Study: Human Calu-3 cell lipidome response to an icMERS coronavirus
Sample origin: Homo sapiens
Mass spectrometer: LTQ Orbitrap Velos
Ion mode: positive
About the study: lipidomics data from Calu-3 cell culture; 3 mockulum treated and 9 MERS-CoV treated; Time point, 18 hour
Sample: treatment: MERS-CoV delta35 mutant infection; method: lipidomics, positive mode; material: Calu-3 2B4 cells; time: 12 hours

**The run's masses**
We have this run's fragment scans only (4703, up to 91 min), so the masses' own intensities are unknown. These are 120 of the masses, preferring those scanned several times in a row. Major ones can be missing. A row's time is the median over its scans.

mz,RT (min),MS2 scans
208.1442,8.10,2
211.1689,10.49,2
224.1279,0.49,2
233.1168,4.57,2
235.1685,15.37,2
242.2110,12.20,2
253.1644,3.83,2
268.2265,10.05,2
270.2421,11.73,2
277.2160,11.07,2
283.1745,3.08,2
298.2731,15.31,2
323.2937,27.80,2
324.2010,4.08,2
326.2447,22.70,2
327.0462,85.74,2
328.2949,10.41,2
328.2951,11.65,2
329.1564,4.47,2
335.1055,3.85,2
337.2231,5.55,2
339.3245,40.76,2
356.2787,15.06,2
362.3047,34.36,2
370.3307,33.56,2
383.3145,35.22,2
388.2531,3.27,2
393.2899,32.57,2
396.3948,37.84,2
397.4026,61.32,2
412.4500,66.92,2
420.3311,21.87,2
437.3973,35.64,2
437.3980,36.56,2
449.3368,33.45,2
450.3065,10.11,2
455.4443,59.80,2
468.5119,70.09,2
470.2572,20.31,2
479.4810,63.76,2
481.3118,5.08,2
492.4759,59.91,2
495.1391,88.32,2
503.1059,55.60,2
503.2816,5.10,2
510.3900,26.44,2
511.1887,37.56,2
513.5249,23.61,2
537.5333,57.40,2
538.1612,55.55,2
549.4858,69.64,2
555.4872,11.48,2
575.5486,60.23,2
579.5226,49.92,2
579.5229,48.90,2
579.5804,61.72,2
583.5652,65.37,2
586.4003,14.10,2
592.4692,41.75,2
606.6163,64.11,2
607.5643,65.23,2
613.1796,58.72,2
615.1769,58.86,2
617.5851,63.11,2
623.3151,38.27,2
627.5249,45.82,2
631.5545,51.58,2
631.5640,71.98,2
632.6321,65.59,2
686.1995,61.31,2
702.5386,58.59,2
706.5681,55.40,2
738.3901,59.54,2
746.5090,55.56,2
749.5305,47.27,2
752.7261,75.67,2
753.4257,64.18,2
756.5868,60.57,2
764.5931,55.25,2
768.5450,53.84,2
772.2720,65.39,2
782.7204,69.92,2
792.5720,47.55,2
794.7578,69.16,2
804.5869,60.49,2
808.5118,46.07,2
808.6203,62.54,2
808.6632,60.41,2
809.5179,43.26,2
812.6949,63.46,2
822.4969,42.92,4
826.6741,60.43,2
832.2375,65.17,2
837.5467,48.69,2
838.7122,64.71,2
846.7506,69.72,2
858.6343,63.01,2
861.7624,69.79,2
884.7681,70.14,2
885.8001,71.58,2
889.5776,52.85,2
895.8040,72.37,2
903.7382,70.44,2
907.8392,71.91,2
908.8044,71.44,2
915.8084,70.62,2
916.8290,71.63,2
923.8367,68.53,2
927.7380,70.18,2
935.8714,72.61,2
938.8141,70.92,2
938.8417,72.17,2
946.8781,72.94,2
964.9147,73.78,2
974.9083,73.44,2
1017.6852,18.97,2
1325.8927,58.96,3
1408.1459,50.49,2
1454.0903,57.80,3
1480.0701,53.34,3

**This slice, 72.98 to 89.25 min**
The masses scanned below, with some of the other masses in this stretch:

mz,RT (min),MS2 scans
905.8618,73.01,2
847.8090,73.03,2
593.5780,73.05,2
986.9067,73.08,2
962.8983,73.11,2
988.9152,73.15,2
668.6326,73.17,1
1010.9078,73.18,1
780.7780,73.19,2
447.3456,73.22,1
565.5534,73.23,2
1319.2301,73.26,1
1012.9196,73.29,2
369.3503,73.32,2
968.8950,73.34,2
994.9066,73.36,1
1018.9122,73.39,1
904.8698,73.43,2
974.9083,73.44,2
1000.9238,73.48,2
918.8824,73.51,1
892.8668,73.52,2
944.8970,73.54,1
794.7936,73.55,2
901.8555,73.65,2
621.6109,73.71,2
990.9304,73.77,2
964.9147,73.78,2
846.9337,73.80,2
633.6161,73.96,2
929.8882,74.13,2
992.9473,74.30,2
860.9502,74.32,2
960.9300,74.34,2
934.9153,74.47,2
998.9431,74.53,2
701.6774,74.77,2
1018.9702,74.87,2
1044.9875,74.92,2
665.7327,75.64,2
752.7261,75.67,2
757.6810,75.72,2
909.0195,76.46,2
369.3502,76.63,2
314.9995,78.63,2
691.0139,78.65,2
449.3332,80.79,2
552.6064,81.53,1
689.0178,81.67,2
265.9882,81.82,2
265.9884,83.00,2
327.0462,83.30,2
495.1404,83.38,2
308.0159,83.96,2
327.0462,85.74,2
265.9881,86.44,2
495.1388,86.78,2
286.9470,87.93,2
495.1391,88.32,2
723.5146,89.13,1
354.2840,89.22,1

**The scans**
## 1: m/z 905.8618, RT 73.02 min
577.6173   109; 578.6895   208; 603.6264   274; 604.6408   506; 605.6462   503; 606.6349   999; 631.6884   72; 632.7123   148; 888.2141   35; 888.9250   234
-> Tentative composition C57H113N2O5+. This scan alone may not settle the call.

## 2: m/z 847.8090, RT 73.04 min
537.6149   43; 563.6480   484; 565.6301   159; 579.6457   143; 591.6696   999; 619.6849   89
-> Tentative composition C55H107O5+. This scan alone may not settle the call.

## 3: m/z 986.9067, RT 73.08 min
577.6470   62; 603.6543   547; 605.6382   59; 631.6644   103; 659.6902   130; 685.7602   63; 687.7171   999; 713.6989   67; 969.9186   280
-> Composition C63H120NO6+; not identified further. This scan alone may not settle the call.

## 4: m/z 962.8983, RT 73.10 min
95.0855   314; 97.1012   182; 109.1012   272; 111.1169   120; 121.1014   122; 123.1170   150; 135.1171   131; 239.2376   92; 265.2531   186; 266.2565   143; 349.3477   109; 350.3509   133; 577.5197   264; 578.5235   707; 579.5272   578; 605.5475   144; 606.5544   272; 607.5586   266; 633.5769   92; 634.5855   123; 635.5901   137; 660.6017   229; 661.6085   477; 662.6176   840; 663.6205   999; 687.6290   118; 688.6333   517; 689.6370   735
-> Tentative composition C61H118NO6+. What was isolated is the M+2 isotope of that ion.

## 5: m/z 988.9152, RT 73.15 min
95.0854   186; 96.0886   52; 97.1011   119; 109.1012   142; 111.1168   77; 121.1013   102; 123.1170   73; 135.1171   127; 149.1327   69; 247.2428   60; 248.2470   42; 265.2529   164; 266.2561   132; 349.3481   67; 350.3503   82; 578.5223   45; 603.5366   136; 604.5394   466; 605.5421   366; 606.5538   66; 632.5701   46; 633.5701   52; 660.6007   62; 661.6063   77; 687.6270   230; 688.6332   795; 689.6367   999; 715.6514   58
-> Tentative composition C63H120NO6+. What was isolated is the M+2 isotope of that ion.

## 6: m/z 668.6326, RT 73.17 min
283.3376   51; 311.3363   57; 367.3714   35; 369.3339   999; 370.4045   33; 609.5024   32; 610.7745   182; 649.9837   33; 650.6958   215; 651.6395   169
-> Composition C45H82NO2+; not identified further. This scan alone may not settle the call. Much of the strong signal is not assigned to this ion.

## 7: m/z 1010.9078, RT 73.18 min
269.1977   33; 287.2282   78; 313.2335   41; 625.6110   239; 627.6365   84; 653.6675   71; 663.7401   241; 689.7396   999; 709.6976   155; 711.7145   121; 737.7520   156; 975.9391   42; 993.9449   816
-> Tentative composition C65H120NO6+. Confidence 0.79.
Peak assignments:
  737.7520 C52H97O+
  663.7401 C46H95O+
  625.6110 C40H81O4+

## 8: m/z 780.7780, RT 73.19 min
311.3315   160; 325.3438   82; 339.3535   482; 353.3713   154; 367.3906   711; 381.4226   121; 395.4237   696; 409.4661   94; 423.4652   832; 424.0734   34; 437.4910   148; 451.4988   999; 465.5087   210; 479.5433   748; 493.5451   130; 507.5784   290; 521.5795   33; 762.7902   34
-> Tentative composition C50H102NO4+. This scan alone may not settle the call.

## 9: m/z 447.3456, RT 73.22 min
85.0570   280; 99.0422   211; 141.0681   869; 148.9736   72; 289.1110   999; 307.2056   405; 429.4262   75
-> Tentative composition C28H47O4+. This scan alone may not settle the call. Much of the strong signal is not assigned to this ion.

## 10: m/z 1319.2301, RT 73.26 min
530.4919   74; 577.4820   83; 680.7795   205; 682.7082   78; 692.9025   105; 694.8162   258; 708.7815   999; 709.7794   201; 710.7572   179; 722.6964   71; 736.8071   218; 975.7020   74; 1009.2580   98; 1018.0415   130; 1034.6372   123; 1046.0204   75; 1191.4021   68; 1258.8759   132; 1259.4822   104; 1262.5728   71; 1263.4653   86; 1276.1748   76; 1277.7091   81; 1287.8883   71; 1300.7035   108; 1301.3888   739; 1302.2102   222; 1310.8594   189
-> Tentative composition C90H160NO4+. This ion alone may not settle the call. Much of the strong signal is not assigned to this ion.

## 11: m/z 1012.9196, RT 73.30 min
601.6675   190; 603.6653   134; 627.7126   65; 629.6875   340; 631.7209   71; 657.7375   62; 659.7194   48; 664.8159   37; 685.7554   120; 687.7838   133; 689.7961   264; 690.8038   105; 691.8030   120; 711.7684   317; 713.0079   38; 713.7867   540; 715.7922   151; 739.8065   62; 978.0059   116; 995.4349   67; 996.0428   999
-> Tentative composition C65H122NO6+. This scan alone may not settle the call.

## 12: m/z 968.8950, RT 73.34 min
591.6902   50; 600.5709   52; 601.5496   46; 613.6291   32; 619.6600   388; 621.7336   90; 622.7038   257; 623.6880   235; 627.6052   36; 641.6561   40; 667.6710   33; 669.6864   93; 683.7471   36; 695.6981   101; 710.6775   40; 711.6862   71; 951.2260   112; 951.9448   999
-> Tentative composition C63H118NO5+. This scan alone may not settle the call.

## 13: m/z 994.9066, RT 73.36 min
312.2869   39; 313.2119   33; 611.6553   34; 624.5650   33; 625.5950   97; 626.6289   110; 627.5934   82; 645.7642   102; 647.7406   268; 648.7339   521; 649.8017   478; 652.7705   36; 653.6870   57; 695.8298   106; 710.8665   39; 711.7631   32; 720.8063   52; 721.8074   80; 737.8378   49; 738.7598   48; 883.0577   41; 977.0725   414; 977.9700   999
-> Tentative composition C65H118NO5+. What was isolated is the M+2 isotope of that ion.

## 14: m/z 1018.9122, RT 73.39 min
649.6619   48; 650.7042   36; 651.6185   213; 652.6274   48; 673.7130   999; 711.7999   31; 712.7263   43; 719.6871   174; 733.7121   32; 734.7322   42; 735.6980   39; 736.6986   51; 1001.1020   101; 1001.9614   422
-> Tentative composition C67H120NO5+. This scan alone may not settle the call. Confidence 0.73.
Peak assignments:
  736.6986 C50H90NO2+
  652.6274 C41H82NO4+

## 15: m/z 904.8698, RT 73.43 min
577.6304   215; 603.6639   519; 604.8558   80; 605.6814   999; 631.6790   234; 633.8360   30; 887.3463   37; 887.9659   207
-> Tentative composition C58H114NO5+. This scan alone may not settle the call. Confidence 0.71.
Peak assignments:
  577.6304 C40H81O+

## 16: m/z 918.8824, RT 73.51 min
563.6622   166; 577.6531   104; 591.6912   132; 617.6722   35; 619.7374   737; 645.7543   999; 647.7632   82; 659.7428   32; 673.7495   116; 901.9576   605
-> Tentative composition C59H116NO5+. This scan alone may not settle the call.

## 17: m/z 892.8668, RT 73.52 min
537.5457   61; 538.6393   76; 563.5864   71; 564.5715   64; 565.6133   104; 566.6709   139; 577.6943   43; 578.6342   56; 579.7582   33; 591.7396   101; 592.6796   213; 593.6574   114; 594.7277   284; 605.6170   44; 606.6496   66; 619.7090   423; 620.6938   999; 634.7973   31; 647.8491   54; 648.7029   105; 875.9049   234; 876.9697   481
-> Tentative composition C57H114NO5+.

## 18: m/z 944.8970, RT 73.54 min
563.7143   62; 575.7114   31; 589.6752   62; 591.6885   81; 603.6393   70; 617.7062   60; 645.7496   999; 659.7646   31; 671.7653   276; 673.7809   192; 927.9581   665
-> Tentative composition C61H118NO5+. This scan alone may not settle the call.

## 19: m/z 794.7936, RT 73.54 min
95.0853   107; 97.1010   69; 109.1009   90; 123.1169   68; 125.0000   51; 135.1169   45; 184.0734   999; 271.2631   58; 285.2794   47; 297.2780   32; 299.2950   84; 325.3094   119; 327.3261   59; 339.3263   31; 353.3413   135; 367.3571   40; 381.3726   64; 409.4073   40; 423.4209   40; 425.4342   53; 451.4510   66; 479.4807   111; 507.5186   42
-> Fragments with one fitting formula: 123.1169 C9H15+, 109.1009 C8H13+, 97.1010 C7H13+, 95.0853 C7H11+.

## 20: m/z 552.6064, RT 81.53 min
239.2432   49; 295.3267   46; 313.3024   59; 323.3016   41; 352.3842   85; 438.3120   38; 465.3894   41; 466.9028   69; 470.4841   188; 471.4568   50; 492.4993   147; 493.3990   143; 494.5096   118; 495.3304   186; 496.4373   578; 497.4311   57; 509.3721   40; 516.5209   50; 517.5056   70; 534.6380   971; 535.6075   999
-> Tentative composition C37H78NO+.

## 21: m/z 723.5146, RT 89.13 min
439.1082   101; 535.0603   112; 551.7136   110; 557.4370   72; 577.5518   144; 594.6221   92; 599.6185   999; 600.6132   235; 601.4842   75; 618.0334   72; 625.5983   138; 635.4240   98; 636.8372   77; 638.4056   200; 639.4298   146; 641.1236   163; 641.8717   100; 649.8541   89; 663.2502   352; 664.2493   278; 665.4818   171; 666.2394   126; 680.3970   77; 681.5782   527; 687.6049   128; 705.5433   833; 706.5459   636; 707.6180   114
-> Tentative composition C38H76O10P+. Much of the strong signal is not assigned to this ion.

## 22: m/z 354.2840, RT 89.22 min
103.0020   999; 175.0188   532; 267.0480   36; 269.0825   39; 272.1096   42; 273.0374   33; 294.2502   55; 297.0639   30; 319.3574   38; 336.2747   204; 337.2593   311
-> Precursor loses NH3 to 337.2593, H2O to 336.2747. Fragments with one fitting formula: 103.0020 C3H3O4+.

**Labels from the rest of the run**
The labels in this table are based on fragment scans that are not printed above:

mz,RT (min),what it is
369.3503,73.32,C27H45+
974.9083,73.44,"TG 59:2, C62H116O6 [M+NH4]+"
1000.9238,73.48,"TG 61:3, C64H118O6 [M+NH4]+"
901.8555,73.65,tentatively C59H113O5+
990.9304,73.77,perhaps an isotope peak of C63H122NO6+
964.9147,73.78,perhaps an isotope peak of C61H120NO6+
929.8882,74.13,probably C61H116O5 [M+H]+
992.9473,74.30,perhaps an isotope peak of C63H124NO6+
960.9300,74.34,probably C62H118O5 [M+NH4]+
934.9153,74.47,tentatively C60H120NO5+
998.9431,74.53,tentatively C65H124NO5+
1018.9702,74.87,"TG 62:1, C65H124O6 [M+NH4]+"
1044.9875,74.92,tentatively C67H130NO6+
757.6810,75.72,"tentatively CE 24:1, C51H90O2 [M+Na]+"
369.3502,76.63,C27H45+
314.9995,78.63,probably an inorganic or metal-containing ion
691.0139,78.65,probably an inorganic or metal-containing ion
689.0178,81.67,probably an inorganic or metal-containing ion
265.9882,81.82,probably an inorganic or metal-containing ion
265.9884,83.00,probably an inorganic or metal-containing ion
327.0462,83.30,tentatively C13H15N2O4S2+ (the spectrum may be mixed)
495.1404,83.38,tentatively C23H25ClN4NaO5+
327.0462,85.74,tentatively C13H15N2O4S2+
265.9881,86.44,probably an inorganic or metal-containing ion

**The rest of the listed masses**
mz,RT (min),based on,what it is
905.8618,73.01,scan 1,tentatively C57H113N2O5+
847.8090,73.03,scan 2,tentatively C55H107O5+
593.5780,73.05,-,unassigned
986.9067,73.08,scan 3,probably C63H120NO6+
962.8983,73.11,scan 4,perhaps an isotope peak of C61H118NO6+
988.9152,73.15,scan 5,perhaps an isotope peak of C63H120NO6+
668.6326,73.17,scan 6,probably C45H82NO2+ (the spectrum may be mixed)
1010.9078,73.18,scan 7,tentatively C65H120NO6+
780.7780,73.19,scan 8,tentatively C50H102NO4+
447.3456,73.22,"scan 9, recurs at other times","tentatively C28H47O4+ (the spectrum may be mixed) (perhaps background, or a peak's tail)"
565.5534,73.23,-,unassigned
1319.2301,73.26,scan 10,tentatively C90H160NO4+ (the spectrum may be mixed)
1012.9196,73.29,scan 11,tentatively C65H122NO6+
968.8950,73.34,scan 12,tentatively C63H118NO5+
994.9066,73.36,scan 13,perhaps an isotope peak of C65H118NO5+
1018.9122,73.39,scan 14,tentatively C67H120NO5+
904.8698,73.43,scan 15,tentatively C58H114NO5+
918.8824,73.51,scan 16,tentatively C59H116NO5+
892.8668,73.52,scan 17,tentatively C57H114NO5+
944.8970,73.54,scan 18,tentatively C61H118NO5+
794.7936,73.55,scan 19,unassigned
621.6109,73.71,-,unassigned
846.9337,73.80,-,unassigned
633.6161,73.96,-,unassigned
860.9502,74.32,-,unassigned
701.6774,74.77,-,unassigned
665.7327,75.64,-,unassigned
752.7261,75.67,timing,probably [M+NH4]+ of the molecule that gives 757.6810 (tentatively CE 24:1)
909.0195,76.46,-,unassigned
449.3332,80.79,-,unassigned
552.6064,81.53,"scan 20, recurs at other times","tentatively C37H78NO+ (perhaps background, or a peak's tail)"
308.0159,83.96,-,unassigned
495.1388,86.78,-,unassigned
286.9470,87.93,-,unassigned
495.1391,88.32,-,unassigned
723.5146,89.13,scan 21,tentatively C38H76O10P+ (the spectrum may be mixed)
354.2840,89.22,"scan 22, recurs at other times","unassigned (perhaps background, or a peak's tail)"

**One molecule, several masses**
- At 75.72 min, 2 masses probably come from one molecule, tentatively CE 24:1 (C51H90O2): 757.6810 [M+Na]+ and 752.7261 [M+NH4]+.